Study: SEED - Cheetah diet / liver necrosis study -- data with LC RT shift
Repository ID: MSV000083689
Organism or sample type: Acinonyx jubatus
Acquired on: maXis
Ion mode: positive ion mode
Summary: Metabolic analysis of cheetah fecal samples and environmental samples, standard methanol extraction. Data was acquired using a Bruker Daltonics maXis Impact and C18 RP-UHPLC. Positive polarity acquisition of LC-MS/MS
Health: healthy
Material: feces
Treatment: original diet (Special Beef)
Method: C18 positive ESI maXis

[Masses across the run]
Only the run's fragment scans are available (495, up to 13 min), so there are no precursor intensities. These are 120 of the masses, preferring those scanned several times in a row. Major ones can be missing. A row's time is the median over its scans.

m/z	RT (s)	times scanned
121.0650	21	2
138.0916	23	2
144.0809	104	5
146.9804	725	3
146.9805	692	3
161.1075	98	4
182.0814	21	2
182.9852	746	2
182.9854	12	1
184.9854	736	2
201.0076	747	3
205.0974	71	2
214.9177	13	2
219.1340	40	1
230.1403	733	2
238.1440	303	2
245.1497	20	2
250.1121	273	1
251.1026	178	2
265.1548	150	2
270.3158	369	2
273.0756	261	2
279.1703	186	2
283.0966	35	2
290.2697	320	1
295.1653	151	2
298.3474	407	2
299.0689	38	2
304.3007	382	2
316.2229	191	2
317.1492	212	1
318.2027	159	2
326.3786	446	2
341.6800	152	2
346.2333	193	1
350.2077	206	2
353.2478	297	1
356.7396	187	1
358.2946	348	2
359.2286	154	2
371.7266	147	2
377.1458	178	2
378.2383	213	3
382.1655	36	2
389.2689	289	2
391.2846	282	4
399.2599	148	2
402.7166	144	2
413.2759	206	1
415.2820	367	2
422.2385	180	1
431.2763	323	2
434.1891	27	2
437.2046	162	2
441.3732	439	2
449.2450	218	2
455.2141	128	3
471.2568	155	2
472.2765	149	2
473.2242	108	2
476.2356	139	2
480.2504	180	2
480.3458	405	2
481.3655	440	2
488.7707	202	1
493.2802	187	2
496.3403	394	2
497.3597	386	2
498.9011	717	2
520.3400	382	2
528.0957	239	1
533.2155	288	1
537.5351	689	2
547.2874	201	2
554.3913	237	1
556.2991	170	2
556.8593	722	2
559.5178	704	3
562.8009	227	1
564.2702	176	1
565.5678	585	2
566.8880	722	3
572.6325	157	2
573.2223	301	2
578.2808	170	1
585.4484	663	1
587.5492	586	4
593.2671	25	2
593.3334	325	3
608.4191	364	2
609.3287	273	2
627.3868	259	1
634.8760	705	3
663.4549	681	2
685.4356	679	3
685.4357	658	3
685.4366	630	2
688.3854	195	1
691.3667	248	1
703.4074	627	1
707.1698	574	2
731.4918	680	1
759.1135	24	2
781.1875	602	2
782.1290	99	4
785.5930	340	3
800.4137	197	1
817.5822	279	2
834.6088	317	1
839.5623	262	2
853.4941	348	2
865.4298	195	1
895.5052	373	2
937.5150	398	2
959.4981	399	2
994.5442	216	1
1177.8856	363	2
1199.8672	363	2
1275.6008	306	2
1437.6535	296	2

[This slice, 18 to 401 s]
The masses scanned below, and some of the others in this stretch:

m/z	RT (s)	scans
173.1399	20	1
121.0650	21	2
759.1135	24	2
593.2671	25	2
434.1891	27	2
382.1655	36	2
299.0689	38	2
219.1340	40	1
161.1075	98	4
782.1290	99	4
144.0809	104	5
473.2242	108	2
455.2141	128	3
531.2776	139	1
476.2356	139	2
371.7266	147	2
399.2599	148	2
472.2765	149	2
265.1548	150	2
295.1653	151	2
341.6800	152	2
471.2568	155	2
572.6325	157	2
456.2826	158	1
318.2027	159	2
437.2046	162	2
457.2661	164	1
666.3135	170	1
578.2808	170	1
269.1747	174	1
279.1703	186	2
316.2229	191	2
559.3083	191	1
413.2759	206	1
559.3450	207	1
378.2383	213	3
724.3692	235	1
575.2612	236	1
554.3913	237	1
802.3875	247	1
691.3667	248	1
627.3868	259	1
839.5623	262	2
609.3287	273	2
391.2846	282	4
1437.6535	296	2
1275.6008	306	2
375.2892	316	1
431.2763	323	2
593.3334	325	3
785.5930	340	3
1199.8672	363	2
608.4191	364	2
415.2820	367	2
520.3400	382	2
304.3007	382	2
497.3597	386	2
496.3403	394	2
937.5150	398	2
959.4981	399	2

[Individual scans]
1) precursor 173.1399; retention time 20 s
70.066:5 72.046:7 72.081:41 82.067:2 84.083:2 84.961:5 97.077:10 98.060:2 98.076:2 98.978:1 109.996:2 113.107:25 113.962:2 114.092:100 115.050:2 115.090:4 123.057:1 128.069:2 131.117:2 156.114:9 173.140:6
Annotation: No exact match. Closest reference: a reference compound, C=CC(=O)NCCCCN=C(N)N ([M+H]+ 185.1397), shifted by -12.0000 (-C). (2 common, 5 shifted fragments) That gives C7H16N4O ([M+H]+). The scaffold is a hypothesis.
Fragment ions:
72.081 C4H10N+
98.060 C5H8NO+ loss of C2H9N3
113.107 C6H13N2+ loss of CH4N2O
114.092 C6H12NO+ loss of CH5N3
131.117 C6H15N2O+ loss of CH2N2
156.114 C7H14N3O+ loss of NH3
173.140 C7H17N4O+ (precursor)

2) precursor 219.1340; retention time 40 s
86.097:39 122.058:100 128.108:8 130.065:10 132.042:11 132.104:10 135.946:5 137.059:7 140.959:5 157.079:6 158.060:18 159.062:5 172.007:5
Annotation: Likely formula C9H18N2O4 ([M+H]+, ion C9H19N2O4+). Class: Carboxylic acids and derivatives.
Fragment ions:
86.097 C5H12N+
130.065 C9H8N+

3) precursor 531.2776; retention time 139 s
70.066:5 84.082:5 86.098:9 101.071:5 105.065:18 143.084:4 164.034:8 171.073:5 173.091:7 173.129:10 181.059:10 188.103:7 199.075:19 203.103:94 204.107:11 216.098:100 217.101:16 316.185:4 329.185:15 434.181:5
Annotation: Likely formula C22H38N6O9 ([M+H]+, ion C22H39N6O9+). Class: Polypeptides.
Fragment ions:
70.066 C4H8N+
101.071 C4H9N2O+
105.065 C3H9N2O2+
164.034 C8H6NO3+
173.091 C7H13N2O3+
173.129 C8H17N2O2+
188.103 C7H14N3O3+
199.075 C13H11O2+
203.103 C8H15N2O4+
216.098 C8H14N3O4+
329.185 C19H25N2O3+

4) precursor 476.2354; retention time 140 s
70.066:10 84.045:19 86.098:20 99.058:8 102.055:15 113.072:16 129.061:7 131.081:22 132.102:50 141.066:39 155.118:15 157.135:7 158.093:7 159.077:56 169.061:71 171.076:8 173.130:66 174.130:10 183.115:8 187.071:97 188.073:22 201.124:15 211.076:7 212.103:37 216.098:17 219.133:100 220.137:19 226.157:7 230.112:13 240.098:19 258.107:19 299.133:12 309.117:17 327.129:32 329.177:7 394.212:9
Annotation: Likely formula C19H33N5O9 ([M+H]+, ion C19H34N5O9+). Class: Carboxylic acids and derivatives.
Fragment ions:
70.066 C4H8N+
84.045 C4H6NO+
102.055 C4H8NO2+
131.081 C5H11N2O2+
132.102 C6H14NO2+
141.066 C6H9N2O2+
155.118 C8H15N2O+
158.093 C6H12N3O2+
159.077 C6H11N2O3+
169.061 C7H9N2O3+
171.076 C7H11N2O3+
173.130 C8H17N2O2+
201.124 C9H17N2O3+
211.076 C14H11O2+
212.103 C9H14N3O3+
216.098 C8H14N3O4+
219.133 C9H19N2O4+
240.098 C10H14N3O4+
299.133 C11H23O9+
327.129 C13H19N4O6+

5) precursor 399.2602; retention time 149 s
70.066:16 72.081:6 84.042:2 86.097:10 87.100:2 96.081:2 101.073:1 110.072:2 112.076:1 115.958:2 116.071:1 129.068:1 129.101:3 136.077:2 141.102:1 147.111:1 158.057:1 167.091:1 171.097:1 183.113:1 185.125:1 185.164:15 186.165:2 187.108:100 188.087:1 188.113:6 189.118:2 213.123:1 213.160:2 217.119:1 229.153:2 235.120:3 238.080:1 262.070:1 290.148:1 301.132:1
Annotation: Likely formula C19H34N4O5 ([M+H]+, ion C19H35N4O5+). Class: Polypeptides.
Candidates for C19H34N4O5 [M+H]+, with the chance of each:
CC(C)CC(N)C(=O)NC(C(=O)N1CCCC1C(=O)NC(C)C(=O)O)C(C)C (in silico) (0.06)
CCC(C)C(N)C(=O)NC(C(=O)N1CCCC1C(=O)NC(C)C(=O)O)C(C)C (in silico) (0.04)
CCC(C)C(NC(=O)C(N)C(C)C)C(=O)N1CCCC1C(=O)NC(C)C(=O)O (in silico) (0.04)
none of these (0.86)
Fragment ions:
70.066 C4H8N+
72.081 C4H10N+
86.097 C5H12N+
185.164 C10H21N2O+
187.108 C8H15N2O3+

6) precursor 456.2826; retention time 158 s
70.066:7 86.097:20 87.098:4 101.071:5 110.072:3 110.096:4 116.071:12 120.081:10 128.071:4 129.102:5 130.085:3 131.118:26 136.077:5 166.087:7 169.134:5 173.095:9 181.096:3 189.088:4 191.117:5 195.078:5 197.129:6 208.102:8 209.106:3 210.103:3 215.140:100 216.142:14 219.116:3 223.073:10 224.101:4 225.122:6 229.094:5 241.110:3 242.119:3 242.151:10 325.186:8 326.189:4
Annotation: Likely formula C21H37N5O6 ([M+H]+, ion C21H38N5O6+). Class: Polypeptides.
Candidates for C21H37N5O6 [M+H]+, with the chance of each:
CC(C)CC(N)C(=O)NC(CCC(N)=O)C(=O)N1CCCC1C(=O)NC(C(=O)O)C(C)C (in silico) (0.05)
CCC(C)C(N)C(=O)NC(CCC(N)=O)C(=O)N1CCCC1C(=O)NC(C(=O)O)C(C)C (in silico) (0.05)
none of these (0.90)
Fragment ions:
70.066 C4H8N+
86.097 C5H12N+
101.071 C4H9N2O+
116.071 C5H10NO2+
120.081 C8H10N+
129.102 C6H13N2O+
131.118 C6H15N2O+
136.077 C8H10NO+
166.087 C9H12NO2+
169.134 C9H17N2O+
191.117 C11H15N2O+
197.129 C10H17N2O2+
215.140 C10H19N2O3+
229.094 C8H13N4O4+
242.151 C11H20N3O3+
325.186 C15H25N4O4+

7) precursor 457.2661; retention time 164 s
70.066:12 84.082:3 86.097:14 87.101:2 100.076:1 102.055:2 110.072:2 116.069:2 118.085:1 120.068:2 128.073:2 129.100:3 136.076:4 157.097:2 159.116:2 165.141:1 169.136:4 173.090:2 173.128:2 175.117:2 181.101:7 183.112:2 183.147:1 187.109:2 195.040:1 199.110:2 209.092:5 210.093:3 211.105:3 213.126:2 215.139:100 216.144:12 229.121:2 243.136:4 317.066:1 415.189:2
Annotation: Composition C21H37N4O7+; not identified further. Class: Polypeptides.
Fragment ions:
70.066 C4H8N+
86.097 C5H12N+
136.076 C8H10NO+
181.101 C14H13+
209.092 C10H13N2O3+
215.139 C10H19N2O3+

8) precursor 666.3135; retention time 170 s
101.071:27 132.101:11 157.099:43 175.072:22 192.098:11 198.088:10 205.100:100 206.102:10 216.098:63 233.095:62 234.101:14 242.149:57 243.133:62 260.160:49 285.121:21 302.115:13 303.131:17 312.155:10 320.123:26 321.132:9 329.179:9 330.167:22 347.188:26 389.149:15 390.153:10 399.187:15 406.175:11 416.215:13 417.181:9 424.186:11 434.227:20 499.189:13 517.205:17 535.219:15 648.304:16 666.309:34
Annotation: Likely formula C26H47N7O11S ([M+H]+, ion C26H48N7O11S+). Class: Carboxylic acids and derivatives.
Fragment ions:
101.071 C4H9N2O+
175.072 C6H11N2O4+
192.098 C6H14N3O4+
198.088 C8H12N3O3+
205.100 C8H17N2O2S+
216.098 C8H14N3O4+
233.095 C9H17N2O3S+
242.149 C9H18N6O2+•
302.115 C16H12N7+
303.131 C11H19N4O6+
535.219 C20H35N6O9S+
648.304 C26H46N7O10S+ loss of H2O
666.309 C26H48N7O11S+ (precursor)

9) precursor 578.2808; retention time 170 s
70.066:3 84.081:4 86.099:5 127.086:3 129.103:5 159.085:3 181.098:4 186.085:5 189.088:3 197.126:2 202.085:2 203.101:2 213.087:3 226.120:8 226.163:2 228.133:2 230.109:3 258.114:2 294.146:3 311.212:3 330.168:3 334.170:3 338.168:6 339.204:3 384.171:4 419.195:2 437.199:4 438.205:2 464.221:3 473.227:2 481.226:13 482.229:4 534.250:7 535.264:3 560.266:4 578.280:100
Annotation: Likely formula C25H41N5O9 ([M+Na]+, ion C25H41N5NaO9+). This ion alone may not settle the call.
Fragment ions:
70.066 C4H8N+
84.081 C5H10N+
127.086 C6H11N2O+
129.103 C6H13N2O+
186.085 C5H13N3NaO3+
189.088 C10H14NaO2+
197.126 C8H18N2NaO2+
202.085 C10H13NNaO2+
213.087 C9H13N2O4+
226.120 C13H17NNaO+
230.109 C18H14+•
258.114 C15H16NO3+
311.212 C20H27N2O+
334.170 C10H25N5NaO6+
338.168 C11H24N5O7+
384.171 C10H27N5NaO9+
473.227 C23H34N2NaO7+
481.226 C20H34N4NaO8+ loss of C5H7NO
578.280 C25H41N5NaO9+ (precursor)

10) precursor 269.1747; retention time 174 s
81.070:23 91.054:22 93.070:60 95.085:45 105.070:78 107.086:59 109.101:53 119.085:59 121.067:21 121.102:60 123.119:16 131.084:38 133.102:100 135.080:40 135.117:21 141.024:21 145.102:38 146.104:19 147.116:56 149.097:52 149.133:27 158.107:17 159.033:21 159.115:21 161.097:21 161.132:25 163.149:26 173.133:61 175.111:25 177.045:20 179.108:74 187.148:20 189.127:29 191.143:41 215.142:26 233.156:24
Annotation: Best formula C15H24O4 as [M+H]+; not identified further.
Fragment ions:
81.070 C6H9+
91.054 C7H7+
93.070 C7H9+
95.085 C7H11+
105.070 C8H9+
107.086 C8H11+
109.101 C8H13+
119.085 C9H11+
121.102 C9H13+
133.102 C10H13+
135.080 C9H11O+
135.117 C10H15+
145.102 C11H13+
147.116 C11H15+
149.097 C10H13O+
149.133 C11H17+
161.132 C12H17+
163.149 C12H19+
173.133 C13H17+
179.108 C11H15O2+ loss of C4H10O2
187.148 C14H19+
189.127 C13H17O+
191.143 C13H19O+ loss of C2H6O3

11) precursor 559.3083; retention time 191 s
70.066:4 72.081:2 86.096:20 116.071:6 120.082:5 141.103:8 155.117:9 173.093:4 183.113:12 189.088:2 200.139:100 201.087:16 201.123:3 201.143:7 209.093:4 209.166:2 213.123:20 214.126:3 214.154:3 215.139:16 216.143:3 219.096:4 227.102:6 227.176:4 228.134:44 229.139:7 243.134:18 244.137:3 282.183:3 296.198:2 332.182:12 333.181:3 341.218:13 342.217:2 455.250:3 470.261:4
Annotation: Likely formula C24H42N6O9 ([M+H]+, ion C24H43N6O9+).
Fragment ions:
70.066 C4H8N+
86.096 C5H12N+
116.071 C5H10NO2+
141.103 C7H13N2O+
155.117 C8H15N2O+
183.113 C9H15N2O2+
200.139 C9H18N3O2+
201.087 C8H13N2O4+
209.093 C10H13N2O3+
213.123 C10H17N2O3+
215.139 C10H19N2O3+
227.102 C10H15N2O4+
227.176 C12H23N2O2+
228.134 C10H18N3O3+
243.134 C11H19N2O4+
332.182 C14H26N3O6+

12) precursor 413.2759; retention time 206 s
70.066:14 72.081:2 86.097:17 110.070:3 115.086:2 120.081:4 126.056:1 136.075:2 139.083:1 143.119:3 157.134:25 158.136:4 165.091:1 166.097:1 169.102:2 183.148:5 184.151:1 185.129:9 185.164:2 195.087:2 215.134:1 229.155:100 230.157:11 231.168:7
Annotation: Likely formula C20H36N4O5 ([M+H]+, ion C20H37N4O5+). Class: Polypeptides.
Fragment ions:
70.066 C4H8N+
86.097 C5H12N+
120.081 C8H10N+
157.134 C8H17N2O+
185.129 C9H17N2O2+
229.155 C11H21N2O3+

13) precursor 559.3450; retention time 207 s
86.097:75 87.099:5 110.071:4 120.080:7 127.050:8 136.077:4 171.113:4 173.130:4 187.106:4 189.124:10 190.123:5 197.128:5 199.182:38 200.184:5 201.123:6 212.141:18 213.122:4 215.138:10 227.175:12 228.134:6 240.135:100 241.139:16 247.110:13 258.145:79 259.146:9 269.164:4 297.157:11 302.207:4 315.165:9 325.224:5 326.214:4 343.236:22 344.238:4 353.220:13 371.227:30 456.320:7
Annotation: Likely formula C25H46N6O8 ([M+H]+, ion C25H47N6O8+).
Fragment ions:
86.097 C5H12N+
120.080 C8H10N+
127.050 C5H7N2O2+
136.077 C8H10NO+
189.124 C8H17N2O3+
190.123 C12H16NO+
199.182 C11H23N2O+
201.123 C9H17N2O3+
227.175 C12H23N2O2+
228.134 C10H18N3O3+
240.135 C11H18N3O3+
258.145 C11H20N3O4+
259.146 C15H19N2O2+
297.157 C13H21N4O4+
456.320 C22H42N5O5+

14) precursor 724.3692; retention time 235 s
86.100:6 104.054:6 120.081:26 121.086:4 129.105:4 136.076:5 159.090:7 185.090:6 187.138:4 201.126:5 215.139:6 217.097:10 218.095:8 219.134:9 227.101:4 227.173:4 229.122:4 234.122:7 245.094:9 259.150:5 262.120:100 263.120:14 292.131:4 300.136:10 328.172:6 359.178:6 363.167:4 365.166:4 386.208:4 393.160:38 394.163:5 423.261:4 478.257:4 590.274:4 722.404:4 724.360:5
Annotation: Likely formula C33H53N7O9S ([M+H]+, ion C33H54N7O9S+). Class: Carboxylic acids and derivatives.
Fragment ions:
104.054 C4H10NS+
120.081 C8H10N+
136.076 C8H10NO+
215.139 C10H19N2O3+
217.097 C12H13N2O2+
218.095 C8H16N3O2S+
219.134 C9H19N2O4+
262.120 C13H16N3O3+
292.131 C15H14N7+
359.178 C11H27N4O9+

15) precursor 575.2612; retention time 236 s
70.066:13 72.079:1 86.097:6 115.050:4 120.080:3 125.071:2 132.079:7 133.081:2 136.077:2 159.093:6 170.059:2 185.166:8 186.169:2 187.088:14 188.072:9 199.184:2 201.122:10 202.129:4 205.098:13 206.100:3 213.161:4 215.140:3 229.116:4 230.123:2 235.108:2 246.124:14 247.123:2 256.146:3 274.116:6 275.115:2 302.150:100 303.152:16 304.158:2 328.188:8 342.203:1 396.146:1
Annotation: Likely formula C30H34N6O6 ([M+H]+, ion C30H35N6O6+). Class: Polypeptides.
Candidates for C30H34N6O6 [M+H]+, with the chance of each:
NC(CO)C(=O)NC(Cc1c[nH]c2ccccc12)C(=O)N1CCCC1C(=O)NC(Cc1c[nH]c2ccccc12)C(=O)O (in silico) (0.18)
NC(Cc1c[nH]c2ccccc12)C(=O)NC(CO)C(=O)N1CCCC1C(=O)NC(Cc1c[nH]c2ccccc12)C(=O)O (in silico) (0.05)
none of these (0.77)
Fragment ions:
86.097 C5H12N+
159.093 C10H11N2+
185.166 C10H21N2O+
188.072 C11H10NO2+
205.098 C11H13N2O2+
213.161 C11H21N2O2+
246.124 C13H16N3O2+
274.116 C9H16N5O5+
302.150 C16H20N3O3+
328.188 C15H26N3O5+

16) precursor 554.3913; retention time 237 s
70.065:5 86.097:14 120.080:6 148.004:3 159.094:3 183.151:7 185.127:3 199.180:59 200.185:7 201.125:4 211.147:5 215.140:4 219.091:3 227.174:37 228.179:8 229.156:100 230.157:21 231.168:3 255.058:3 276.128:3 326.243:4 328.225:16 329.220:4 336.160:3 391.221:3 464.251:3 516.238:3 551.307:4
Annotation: Likely formula C28H51N5O6 ([M+H]+, ion C28H52N5O6+). Class: Polypeptides.
Fragment ions:
70.065 C4H8N+
86.097 C5H12N+
120.080 C8H10N+
199.180 C11H23N2O+
215.140 C10H19N2O3+
229.156 C11H21N2O3+

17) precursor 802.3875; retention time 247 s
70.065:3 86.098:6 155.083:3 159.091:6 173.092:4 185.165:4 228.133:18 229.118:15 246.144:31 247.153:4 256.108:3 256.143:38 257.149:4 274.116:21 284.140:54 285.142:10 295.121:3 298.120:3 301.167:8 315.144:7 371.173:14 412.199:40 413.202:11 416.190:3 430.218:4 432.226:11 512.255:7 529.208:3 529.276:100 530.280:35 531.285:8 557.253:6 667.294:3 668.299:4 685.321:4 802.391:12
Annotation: Likely formula C40H51N9O9 ([M+H]+, ion C40H52N9O9+). Class: Carboxylic acids and derivatives.
Candidates for C40H51N9O9 [M+H]+, with the chance of each:
CC(C)C(NC(=O)C(CCC(N)=O)NC(=O)C(Cc1c[nH]c2ccccc12)NC(=O)C1CCCN1C(=O)C(Cc1c[nH]c2ccccc12)NC(=O)C(N)CO)C(=O)O (in silico) (0.18)
none of these (0.82)
Fragment ions:
159.091 C10H11N2+
173.092 C7H13N2O3+
228.133 C8H16N6O2+•
229.118 C8H15N5O3+•
256.143 C13H16N6+•
274.116 C10H12N9O+
284.140 C16H18N3O2+
301.167 C16H21N4O2+
315.144 C15H23O7+
802.391 C40H52N9O9+ (precursor)

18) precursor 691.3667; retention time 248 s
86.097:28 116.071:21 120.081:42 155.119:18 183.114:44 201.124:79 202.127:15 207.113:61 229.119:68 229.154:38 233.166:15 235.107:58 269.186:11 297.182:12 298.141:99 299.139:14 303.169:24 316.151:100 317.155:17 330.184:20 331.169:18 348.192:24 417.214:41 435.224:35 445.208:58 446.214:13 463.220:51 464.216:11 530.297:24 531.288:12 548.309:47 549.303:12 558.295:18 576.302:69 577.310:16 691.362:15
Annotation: Likely formula C33H50N6O10 ([M+H]+, ion C33H51N6O10+). Class: Polypeptides.
Fragment ions:
86.097 C5H12N+
116.071 C5H10NO2+
120.081 C8H10N+
155.119 C8H15N2O+
183.114 C9H15N2O2+
201.124 C9H17N2O3+
207.113 C11H15N2O2+
233.166 C14H21N2O+
235.107 C12H15N2O3+
269.186 C14H25N2O3+
298.141 C13H20N3O5+
299.139 C17H19N2O3+
316.151 C13H22N3O6+
331.169 C23H23O2+
348.192 C18H26N3O4+
463.220 C22H31N4O7+
548.309 C27H42N5O7+
549.303 C26H41N6O7+
576.302 C28H42N5O8+
691.362 C33H51N6O10+ (precursor)

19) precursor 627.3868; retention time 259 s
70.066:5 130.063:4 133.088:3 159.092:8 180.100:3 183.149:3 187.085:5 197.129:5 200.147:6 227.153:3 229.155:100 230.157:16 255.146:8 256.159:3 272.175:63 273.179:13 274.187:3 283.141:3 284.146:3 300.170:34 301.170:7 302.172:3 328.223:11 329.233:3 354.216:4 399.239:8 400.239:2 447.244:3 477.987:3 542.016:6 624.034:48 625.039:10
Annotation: Likely formula C33H50N6O6 ([M+H]+, ion C33H51N6O6+). Class: Polypeptides.
Fragment ions:
70.066 C4H8N+
159.092 C10H11N2+
197.129 C10H17N2O2+
229.155 C11H21N2O3+
255.146 C11H19N4O3+
272.175 C16H22N3O+
300.170 C17H22N3O2+
301.170 C21H21N2+
328.223 C16H30N3O4+
399.239 C22H31N4O3+

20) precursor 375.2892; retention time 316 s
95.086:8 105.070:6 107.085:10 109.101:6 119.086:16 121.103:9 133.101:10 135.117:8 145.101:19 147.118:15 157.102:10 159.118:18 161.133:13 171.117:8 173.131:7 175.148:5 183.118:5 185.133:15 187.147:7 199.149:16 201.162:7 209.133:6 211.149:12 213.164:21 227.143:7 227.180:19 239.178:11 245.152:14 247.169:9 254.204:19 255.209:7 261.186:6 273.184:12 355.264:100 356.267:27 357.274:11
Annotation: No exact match. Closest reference: cholic acid, CC(CCC(=O)O)C1CCC2C3C(O)CC4CC(O)CCC4(C)C3CC(O)C12C ([M+H-2H2O]+ 373.2737), shifted by +2.0157 (+H2). (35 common, 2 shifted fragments) Ion formula C24H39O3+. Suggests two more hydrogens (a reduced form). The link is tentative.
Fragment ions:
105.070 C8H9+
107.085 C8H11+
109.101 C8H13+
119.086 C9H11+
133.101 C10H13+
135.117 C10H15+
145.101 C11H13+
147.118 C11H15+
157.102 C12H13+
161.133 C12H17+
171.117 C13H15+
175.148 C13H19+
185.133 C14H17+
199.149 C15H19+
213.164 C16H21+
227.180 C17H23+
247.169 C16H23O2+
254.204 C19H26+•
261.186 C17H25O2+
273.184 C18H25O2+

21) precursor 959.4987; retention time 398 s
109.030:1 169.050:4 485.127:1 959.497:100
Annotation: Likely formula C49H76O17 ([M+Na]+, ion C49H76NaO17+). This ion alone may not settle the call.
Fragment ions:
169.050 C8H9O4+
485.127 C19H26NaO13+
959.497 C49H76NaO17+ (precursor)

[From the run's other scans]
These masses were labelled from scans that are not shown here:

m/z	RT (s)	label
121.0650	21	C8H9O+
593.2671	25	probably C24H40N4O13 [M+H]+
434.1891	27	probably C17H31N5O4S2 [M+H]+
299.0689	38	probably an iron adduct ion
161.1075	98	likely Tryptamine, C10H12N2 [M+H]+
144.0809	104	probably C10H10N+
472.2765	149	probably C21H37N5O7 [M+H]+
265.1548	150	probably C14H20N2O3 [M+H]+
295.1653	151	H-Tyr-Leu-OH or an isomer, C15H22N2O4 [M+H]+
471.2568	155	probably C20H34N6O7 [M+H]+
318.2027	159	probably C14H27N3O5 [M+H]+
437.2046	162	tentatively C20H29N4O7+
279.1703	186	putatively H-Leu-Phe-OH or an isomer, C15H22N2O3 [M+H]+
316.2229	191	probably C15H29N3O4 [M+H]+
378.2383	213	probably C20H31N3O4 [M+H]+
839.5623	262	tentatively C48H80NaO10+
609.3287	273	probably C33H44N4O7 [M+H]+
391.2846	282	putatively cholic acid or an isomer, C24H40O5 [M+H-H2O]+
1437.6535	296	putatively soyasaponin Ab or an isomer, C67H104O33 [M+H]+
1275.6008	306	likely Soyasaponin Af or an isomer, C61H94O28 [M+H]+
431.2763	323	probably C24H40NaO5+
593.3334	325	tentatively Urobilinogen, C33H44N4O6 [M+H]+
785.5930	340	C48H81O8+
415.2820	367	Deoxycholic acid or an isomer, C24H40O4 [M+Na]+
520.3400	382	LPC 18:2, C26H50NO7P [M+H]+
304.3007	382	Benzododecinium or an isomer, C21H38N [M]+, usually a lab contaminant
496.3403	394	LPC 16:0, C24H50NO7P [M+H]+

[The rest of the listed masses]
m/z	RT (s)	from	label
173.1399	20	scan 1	probably C7H16N4O [M+H]+
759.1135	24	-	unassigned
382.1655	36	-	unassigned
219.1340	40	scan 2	probably C9H18N2O4 [M+H]+
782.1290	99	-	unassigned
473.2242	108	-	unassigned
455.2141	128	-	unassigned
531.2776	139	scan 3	probably C22H38N6O9 [M+H]+
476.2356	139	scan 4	probably C19H33N5O9 [M+H]+
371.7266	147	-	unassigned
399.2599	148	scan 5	probably C19H34N4O5 [M+H]+
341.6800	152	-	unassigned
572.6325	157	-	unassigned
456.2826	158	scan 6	probably C21H37N5O6 [M+H]+
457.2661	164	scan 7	C21H37N4O7+
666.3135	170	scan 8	probably C26H47N7O11S [M+H]+
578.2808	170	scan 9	probably C25H41N5O9 [M+Na]+
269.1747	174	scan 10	probably C15H24O4 [M+H]+
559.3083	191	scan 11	probably C24H42N6O9 [M+H]+
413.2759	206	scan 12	probably C20H36N4O5 [M+H]+
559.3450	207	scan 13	probably C25H46N6O8 [M+H]+
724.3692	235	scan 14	probably C33H53N7O9S [M+H]+
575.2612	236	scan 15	probably C30H34N6O6 [M+H]+
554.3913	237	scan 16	probably C28H51N5O6 [M+H]+
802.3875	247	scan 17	probably C40H51N9O9 [M+H]+
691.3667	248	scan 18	probably C33H50N6O10 [M+H]+
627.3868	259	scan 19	probably C33H50N6O6 [M+H]+
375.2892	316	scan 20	C24H39O3+
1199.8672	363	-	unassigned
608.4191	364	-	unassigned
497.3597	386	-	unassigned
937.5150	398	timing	probably [M+H]+ of the molecule that gives 959.4981 (C49H76O17)
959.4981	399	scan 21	probably C49H76O17 [M+Na]+

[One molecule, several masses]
- At 399 s, 2 masses probably come from one molecule, C49H76O17: 959.4981 [M+Na]+ and 937.5150 [M+H]+.